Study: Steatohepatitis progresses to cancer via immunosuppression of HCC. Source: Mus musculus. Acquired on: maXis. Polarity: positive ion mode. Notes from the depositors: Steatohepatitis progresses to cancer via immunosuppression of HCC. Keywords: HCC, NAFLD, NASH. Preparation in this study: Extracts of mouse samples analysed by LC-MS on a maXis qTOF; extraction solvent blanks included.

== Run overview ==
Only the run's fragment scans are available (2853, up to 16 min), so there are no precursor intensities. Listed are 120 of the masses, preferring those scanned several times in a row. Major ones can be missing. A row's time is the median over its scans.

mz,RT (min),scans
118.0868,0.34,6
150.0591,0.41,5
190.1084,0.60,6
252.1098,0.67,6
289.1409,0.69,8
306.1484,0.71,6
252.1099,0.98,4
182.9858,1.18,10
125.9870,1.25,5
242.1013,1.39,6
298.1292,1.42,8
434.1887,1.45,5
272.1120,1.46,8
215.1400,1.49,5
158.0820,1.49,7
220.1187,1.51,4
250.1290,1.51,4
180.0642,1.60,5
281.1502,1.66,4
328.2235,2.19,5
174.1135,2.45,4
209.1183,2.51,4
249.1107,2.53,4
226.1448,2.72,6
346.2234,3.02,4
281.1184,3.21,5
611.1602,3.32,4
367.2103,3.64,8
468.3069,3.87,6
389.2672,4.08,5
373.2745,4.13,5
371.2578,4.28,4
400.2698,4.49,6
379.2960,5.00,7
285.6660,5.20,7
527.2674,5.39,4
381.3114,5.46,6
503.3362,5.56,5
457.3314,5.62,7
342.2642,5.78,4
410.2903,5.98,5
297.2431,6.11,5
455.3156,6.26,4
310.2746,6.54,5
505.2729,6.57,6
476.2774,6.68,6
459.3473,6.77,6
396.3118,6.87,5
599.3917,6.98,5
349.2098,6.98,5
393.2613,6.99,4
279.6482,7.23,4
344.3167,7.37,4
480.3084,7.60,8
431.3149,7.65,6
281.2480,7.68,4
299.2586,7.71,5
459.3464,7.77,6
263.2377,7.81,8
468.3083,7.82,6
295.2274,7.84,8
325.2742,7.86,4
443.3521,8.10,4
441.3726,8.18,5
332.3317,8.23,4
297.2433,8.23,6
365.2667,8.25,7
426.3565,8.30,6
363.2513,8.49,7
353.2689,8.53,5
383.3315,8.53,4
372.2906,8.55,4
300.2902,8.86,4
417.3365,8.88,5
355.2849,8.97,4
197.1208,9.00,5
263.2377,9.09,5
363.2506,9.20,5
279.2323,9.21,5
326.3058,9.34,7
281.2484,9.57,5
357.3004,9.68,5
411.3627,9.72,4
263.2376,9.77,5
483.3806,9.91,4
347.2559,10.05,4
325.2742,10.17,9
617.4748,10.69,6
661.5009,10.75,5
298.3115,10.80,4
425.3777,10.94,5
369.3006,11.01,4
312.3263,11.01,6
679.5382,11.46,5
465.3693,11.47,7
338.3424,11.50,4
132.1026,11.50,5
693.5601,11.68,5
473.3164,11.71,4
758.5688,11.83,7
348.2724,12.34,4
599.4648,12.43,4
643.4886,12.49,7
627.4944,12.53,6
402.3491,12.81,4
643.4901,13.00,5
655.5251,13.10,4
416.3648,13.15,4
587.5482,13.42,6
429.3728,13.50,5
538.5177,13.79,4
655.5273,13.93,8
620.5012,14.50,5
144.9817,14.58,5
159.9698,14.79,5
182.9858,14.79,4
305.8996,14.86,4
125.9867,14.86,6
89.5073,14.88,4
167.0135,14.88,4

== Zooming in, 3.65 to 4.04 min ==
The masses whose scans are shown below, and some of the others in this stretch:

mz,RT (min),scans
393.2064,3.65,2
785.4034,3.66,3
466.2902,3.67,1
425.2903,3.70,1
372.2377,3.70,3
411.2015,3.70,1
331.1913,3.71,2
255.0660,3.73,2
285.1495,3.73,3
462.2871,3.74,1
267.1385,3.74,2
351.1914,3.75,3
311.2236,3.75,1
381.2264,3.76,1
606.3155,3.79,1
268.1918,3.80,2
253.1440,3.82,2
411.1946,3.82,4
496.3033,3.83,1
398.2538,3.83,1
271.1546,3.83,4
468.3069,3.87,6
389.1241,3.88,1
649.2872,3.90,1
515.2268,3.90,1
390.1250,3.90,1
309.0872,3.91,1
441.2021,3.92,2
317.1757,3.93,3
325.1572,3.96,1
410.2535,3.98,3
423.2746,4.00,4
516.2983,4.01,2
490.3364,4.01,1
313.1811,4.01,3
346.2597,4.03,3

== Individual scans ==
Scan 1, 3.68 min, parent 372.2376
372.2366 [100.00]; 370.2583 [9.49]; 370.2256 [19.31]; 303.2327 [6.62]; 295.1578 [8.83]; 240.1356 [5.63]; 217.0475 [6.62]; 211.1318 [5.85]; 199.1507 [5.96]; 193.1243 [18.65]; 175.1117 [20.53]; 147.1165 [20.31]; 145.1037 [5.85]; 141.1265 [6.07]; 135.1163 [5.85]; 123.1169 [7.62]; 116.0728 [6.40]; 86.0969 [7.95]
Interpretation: Low-mass fragments fit 147.1165 C11H15+, 135.1163 C10H15+, 123.1169 C9H15+, 86.0969 C5H12N+. Formula: undetermined. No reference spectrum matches.

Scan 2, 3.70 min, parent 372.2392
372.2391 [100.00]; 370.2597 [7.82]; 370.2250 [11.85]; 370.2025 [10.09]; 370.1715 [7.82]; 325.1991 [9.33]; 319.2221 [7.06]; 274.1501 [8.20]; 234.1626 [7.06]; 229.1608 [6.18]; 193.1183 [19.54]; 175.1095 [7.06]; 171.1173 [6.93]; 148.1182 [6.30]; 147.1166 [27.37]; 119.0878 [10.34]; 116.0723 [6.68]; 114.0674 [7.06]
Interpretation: Low-mass fragments fit 171.1173 C13H15+, 147.1166 C11H15+. Formula: undetermined. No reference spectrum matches.

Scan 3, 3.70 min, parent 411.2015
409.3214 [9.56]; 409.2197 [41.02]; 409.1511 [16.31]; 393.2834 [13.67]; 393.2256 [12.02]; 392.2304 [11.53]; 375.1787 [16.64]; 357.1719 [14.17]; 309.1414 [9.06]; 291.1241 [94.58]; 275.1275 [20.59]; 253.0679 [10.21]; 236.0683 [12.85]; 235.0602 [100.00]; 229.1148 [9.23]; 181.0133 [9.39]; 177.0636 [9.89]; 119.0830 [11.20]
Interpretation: Ion formula probably C21H31O8+.
Peaks:
- 375.1787 = C21H27O6+ loss of 2 H2O
- 357.1719 = C21H25O5+ loss of 3 H2O
- 291.1241 = C16H19O5+
- 275.1275 = C16H19O4+
- 236.0683 = C12H12O5+•
- 235.0602 = C12H11O5+
- 181.0133 = C8H5O5+

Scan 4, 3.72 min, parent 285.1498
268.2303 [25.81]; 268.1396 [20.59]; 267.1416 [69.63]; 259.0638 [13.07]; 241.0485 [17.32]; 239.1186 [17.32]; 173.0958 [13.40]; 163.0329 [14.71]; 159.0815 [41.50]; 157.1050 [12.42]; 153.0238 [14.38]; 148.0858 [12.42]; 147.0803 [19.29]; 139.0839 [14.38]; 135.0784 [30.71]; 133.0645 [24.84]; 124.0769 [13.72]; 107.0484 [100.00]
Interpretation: Ion formula probably C18H21O3+.

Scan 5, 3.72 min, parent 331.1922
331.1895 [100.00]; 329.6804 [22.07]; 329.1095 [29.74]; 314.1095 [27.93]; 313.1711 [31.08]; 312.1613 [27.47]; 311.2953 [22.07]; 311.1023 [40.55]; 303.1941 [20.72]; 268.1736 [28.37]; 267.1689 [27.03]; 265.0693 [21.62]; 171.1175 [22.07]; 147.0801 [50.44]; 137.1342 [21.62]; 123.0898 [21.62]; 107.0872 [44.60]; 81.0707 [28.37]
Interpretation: Ion formula probably C20H27O4+. This scan alone may not settle the call. Some main peaks are unassigned, so the spectrum may be mixed.

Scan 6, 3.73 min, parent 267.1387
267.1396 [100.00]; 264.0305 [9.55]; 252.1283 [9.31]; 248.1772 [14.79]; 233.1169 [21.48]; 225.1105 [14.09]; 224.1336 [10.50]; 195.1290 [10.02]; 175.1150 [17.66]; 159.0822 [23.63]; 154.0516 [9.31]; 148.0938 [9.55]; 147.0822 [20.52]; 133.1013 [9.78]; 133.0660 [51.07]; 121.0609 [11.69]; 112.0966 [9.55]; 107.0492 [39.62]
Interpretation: Ion formula probably C18H19O2+.

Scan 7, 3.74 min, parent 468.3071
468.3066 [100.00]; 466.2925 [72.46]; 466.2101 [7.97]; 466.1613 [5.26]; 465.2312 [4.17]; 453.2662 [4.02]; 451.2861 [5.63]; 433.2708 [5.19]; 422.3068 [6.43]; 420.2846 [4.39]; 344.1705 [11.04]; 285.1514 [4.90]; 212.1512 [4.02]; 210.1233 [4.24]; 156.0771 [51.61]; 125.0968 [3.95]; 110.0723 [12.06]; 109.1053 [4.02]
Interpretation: Ion formula probably C24H42N3O6+.

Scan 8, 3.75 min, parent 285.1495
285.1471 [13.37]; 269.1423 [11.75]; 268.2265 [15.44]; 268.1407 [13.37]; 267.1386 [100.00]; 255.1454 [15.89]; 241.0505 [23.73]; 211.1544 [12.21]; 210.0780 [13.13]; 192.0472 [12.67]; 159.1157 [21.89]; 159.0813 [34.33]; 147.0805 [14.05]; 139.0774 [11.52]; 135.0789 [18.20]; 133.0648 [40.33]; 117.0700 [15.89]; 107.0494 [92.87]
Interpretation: Precursor loses H2O to 267.1386. Low-mass fragments fit 117.0700 C9H9+. Formula: undetermined. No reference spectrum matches.

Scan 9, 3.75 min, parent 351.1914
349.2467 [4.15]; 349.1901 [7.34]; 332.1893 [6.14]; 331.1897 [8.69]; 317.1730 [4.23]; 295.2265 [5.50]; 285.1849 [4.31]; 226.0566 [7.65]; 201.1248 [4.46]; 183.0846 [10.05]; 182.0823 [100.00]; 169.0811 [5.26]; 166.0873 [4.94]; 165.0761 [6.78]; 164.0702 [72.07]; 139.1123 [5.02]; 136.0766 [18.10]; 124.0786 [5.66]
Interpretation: Ion C18H27N2O5+, likely [M+H]+ of C18H26N2O5; structure open. This scan alone may not settle the call.
Peaks:
- 201.1248 = C9H17N2O3+
- 182.0823 = C9H12NO3+
- 166.0873 = C9H12NO2+
- 164.0702 = C9H10NO2+
- 139.1123 = C9H15O+
- 136.0766 = C8H10NO+

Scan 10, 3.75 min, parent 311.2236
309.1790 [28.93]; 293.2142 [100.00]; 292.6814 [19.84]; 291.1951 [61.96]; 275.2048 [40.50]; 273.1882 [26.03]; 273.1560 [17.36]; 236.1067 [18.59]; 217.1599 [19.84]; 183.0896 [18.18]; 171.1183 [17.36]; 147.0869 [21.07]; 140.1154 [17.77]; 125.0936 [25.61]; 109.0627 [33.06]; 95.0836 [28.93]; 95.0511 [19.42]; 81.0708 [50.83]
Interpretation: Precursor loses H2O to 293.2142. Low-mass fragments fit 81.0708 C6H9+. Formula: undetermined. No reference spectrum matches.

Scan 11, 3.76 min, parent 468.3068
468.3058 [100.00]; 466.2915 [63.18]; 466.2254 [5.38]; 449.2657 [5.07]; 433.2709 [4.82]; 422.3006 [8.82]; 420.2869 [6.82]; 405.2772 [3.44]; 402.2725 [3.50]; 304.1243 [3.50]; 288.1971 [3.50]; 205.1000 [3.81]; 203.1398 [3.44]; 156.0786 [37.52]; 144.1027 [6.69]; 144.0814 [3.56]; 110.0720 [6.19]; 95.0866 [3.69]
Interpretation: Ion formula probably C24H42N3O6+.

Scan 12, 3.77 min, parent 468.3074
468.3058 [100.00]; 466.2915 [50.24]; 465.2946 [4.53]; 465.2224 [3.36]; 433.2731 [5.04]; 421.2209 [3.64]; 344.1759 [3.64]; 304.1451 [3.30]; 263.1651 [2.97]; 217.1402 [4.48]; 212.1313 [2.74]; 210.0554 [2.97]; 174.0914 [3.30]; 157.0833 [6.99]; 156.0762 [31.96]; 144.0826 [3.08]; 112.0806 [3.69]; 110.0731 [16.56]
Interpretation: Ion formula probably C24H42N3O6+.

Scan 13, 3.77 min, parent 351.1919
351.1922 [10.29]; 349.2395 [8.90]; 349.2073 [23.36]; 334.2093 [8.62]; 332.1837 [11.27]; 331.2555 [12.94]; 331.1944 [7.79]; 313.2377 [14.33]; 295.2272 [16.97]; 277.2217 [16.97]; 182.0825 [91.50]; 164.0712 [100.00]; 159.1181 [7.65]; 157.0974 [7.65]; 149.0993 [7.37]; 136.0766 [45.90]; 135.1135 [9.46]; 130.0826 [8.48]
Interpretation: Ion C18H27N2O5+, likely [M+H]+ of C18H26N2O5; structure open.
Candidates for C18H26N2O5 [M+H]+, with the chance of each:
- CN(C)c1ccc(C(=O)OCC(=O)NC2CCCCC(O)C2)cc1O (in silico) 11%
- something else 89%
Peaks:
- 351.1922 = C18H27N2O5+ (precursor)
- 182.0825 = C9H12NO3+
- 164.0712 = C9H10NO2+
- 159.1181 = C12H15+
- 157.0974 = C7H13N2O2+
- 136.0766 = C8H10NO+
- 135.1135 = C5H15N2O2+

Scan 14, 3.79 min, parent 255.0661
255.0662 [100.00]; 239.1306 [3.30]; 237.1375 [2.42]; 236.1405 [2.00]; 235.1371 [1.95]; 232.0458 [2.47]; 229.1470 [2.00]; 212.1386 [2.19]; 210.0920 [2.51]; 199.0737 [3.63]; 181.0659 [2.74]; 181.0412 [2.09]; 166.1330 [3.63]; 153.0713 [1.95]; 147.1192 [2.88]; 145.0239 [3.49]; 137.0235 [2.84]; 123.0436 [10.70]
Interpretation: Ion formula probably C15H11O4+.

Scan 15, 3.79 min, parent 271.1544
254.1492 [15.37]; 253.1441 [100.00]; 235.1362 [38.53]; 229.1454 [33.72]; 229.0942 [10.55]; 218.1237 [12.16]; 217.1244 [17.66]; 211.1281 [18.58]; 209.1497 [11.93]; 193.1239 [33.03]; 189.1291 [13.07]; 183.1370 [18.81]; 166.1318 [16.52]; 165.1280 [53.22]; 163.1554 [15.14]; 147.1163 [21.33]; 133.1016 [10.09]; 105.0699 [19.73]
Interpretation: Ion C14H23O5+, likely [M+H]+ of C14H22O5; structure open.
Candidates for C14H22O5 [M+H]+, with the chance of each:
- CC(=O)OC1OC2(C)CCC3C(C)CCCC13OO2 9%
- CC1CCC2CC(O)OC3OC4(C)CCC1C23OO4 3%
- something else 88%
Peaks:
- 253.1441 = C14H21O4+ loss of H2O
- 193.1239 = C12H17O2+ loss of C2H6O3
- 165.1280 = C11H17O+
- 147.1163 = C11H15+
- 133.1016 = C10H13+
- 105.0699 = C8H9+

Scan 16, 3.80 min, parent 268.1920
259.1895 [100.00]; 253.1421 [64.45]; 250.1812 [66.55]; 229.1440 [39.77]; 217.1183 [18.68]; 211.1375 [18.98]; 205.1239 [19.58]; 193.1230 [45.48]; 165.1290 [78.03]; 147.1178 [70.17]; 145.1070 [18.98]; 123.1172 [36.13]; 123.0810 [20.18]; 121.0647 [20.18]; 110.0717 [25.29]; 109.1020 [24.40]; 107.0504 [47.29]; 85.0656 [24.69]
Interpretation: Ion formula probably C15H26NO3+. This scan alone may not settle the call.

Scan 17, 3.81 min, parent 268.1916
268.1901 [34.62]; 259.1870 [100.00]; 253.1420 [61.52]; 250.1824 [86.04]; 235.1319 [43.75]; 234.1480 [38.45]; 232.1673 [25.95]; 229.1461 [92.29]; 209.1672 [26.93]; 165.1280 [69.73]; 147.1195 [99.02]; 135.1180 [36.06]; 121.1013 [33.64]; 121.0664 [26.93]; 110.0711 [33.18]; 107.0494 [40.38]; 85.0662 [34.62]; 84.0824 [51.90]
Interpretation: Ion formula probably C15H26NO3+. Some main peaks are unassigned, so the spectrum may be mixed.

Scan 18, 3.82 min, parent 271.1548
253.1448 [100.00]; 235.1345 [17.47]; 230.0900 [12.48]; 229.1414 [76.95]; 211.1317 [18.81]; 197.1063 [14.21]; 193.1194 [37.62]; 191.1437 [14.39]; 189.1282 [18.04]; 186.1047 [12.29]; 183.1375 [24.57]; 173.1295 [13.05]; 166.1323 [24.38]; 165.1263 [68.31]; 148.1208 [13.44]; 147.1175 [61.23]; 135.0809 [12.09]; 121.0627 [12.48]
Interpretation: Ion formula probably C14H23O5+. This scan alone may not settle the call.

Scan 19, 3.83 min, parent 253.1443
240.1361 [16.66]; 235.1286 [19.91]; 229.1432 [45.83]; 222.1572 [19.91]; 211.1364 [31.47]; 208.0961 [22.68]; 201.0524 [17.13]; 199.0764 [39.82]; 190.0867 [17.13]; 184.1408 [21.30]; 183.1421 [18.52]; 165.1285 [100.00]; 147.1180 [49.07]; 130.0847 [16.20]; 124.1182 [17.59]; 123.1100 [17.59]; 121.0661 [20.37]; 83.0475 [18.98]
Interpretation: Ion formula probably C14H21O4+. This ion alone may not settle the call. Some main peaks are unassigned, so the spectrum may be mixed.

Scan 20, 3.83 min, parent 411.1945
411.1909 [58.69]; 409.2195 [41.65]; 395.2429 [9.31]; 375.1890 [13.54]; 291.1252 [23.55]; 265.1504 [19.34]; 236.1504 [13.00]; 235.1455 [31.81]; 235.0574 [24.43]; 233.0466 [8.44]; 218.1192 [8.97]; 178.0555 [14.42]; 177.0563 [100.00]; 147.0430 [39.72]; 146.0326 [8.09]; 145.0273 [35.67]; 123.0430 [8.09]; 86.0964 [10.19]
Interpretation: Ion formula probably C23H27N2O5+. This scan alone may not settle the call.

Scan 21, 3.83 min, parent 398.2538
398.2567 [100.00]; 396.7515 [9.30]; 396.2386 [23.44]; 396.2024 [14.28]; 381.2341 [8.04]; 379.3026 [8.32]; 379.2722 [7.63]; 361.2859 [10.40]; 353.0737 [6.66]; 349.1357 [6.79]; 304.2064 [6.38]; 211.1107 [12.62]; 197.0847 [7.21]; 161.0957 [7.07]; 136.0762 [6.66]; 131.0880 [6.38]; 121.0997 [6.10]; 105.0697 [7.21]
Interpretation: Low-mass fragments fit 136.0762 C8H10NO+, 105.0697 C8H9+. Formula: undetermined. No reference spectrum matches.

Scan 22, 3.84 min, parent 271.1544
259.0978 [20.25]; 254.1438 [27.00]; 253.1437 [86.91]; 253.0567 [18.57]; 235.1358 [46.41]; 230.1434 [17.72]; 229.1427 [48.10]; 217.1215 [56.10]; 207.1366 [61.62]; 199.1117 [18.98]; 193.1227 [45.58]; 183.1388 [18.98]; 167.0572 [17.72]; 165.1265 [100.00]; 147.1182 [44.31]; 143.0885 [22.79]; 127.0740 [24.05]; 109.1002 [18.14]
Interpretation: Ion formula probably C14H23O5+.

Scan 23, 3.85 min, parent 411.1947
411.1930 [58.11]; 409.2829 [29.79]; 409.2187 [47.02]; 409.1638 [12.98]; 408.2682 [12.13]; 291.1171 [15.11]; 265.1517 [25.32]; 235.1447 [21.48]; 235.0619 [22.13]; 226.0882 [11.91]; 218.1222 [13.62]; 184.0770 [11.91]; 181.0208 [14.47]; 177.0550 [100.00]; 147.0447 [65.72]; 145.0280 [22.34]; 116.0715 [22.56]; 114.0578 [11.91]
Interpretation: [M+H]+ of C23H26N2O5; best candidate, uncertain: COc1cc(C=CC(=O)NCCCCNC(=O)C=Cc2ccc(O)cc2)ccc1O. This scan alone may not settle the call.
Candidates for C23H26N2O5 [M+H]+, with the chance of each:
- COc1cc(C=CC(=O)NCCCCNC(=O)C=Cc2ccc(O)cc2)ccc1O 66%
- Coumaroyl feruloylputrescine, COc1cc(C=CC(=O)N(CCCCN)C(=O)C=Cc2ccc(O)cc2)ccc1O 7%
- something else 27%
Peaks:
- 411.1930 = C23H27N2O5+ (precursor)
- 235.1447 = C13H19N2O2+
- 235.0619 = C12H11O5+
- 184.0770 = C12H10NO+
- 177.0550 = C10H9O3+
- 147.0447 = C9H7O2+
- 145.0280 = C9H5O2+
- 116.0715 = C5H10NO2+

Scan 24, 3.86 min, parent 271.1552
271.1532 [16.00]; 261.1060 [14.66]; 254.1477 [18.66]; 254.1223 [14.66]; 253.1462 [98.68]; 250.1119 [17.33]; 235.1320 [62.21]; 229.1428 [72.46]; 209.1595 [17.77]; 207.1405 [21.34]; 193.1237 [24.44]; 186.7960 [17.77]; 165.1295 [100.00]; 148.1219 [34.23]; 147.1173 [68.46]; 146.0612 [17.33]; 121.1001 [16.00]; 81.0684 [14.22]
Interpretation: Ion formula probably C14H23O5+. This scan alone may not settle the call.

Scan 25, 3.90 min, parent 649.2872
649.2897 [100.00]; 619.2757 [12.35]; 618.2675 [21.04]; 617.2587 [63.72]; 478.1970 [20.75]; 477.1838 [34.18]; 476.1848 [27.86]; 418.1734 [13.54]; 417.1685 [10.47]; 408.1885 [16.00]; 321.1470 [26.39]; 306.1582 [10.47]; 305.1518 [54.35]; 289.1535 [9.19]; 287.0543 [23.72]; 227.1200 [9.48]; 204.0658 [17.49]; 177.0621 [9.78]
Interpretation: Precursor loses CH2O to 619.2757. Formula: undetermined. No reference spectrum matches.

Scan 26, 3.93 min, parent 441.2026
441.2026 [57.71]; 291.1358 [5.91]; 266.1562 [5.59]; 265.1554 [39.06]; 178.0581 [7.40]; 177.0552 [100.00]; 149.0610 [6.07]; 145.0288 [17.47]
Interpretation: Formula C24H28N2O6, ion [M+H]+. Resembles Diferuloyl putrescine (COc1cc(C=CC(=O)NCCCCNC(=O)C=Cc2ccc(O)c(OC)c2)ccc1O) but not peak for peak; possibly an isomer. (Phenols).
Peaks:
- 441.2026 = C24H29N2O6+ (precursor)
- 291.1358 = C15H19N2O4+
- 265.1554 = C14H21N2O3+
- 177.0552 = C10H9O3+
- 149.0610 = C9H9O2+
- 145.0288 = C9H5O2+

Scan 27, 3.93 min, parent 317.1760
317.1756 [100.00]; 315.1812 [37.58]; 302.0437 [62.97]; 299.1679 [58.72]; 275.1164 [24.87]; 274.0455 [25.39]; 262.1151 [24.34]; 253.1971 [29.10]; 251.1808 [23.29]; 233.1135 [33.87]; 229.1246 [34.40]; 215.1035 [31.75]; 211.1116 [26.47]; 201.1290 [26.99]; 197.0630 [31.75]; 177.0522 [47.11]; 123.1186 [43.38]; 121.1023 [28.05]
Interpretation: Ion formula probably C19H25O4+. This scan alone may not settle the call. Some main peaks are unassigned, so the spectrum may be mixed.

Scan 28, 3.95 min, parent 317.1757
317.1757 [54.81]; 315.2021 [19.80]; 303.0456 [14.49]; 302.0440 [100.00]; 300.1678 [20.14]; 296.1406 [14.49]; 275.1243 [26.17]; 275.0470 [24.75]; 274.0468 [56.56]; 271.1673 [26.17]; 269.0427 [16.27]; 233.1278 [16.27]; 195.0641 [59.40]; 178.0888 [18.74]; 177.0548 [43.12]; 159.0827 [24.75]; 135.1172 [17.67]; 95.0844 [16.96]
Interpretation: Ion formula probably C19H25O4+. This scan alone may not settle the call.

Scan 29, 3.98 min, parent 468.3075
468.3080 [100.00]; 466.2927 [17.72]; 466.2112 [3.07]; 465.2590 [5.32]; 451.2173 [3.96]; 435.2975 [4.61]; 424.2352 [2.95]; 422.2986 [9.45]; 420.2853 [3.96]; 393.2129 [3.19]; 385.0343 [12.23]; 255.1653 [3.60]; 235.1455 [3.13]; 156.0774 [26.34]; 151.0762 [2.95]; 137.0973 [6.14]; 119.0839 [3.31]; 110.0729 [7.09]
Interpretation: Ion formula probably C24H42N3O6+.

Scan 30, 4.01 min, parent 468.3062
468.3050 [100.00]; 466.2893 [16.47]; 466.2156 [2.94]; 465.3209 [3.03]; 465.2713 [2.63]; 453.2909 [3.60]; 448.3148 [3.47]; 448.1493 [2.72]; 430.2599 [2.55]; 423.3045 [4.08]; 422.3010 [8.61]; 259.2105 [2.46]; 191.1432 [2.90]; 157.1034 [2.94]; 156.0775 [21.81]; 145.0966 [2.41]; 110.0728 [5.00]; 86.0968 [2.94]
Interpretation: Ion formula probably C24H42N3O6+. This scan alone may not settle the call.

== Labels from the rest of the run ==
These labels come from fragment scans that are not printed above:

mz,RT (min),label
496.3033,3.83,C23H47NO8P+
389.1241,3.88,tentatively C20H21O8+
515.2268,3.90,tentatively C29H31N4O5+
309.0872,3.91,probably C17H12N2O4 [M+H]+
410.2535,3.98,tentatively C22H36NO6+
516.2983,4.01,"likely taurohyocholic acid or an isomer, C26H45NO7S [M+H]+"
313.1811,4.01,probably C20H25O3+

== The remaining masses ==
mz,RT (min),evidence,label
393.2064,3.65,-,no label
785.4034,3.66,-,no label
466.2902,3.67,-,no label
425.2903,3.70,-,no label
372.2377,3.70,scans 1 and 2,no label
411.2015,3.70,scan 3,tentatively C21H31O8+
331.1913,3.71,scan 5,tentatively C20H27O4+ (the spectrum may be mixed)
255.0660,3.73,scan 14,tentatively C15H11O4+
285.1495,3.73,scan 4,tentatively C18H21O3+
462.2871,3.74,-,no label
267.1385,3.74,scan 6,tentatively C18H19O2+
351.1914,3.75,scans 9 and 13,probably C18H26N2O5 [M+H]+
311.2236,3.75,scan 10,no label
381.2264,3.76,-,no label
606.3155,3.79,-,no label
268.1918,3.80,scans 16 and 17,tentatively C15H26NO3+
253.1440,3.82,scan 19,tentatively C14H21O4+ (the spectrum may be mixed)
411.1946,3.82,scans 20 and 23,"tentatively COc1cc(C=CC(=O)NCCCCNC(=O)C=Cc2ccc(O)cc2)ccc1O, C23H26N2O5 [M+H]+"
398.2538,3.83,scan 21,no label
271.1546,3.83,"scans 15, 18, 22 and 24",probably C14H22O5 [M+H]+
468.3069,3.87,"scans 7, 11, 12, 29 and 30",tentatively C24H42N3O6+
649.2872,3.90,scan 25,no label
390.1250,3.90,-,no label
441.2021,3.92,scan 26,"tentatively Diferuloyl putrescine or an isomer, C24H28N2O6 [M+H]+"
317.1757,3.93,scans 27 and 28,tentatively C19H25O4+ (the spectrum may be mixed)
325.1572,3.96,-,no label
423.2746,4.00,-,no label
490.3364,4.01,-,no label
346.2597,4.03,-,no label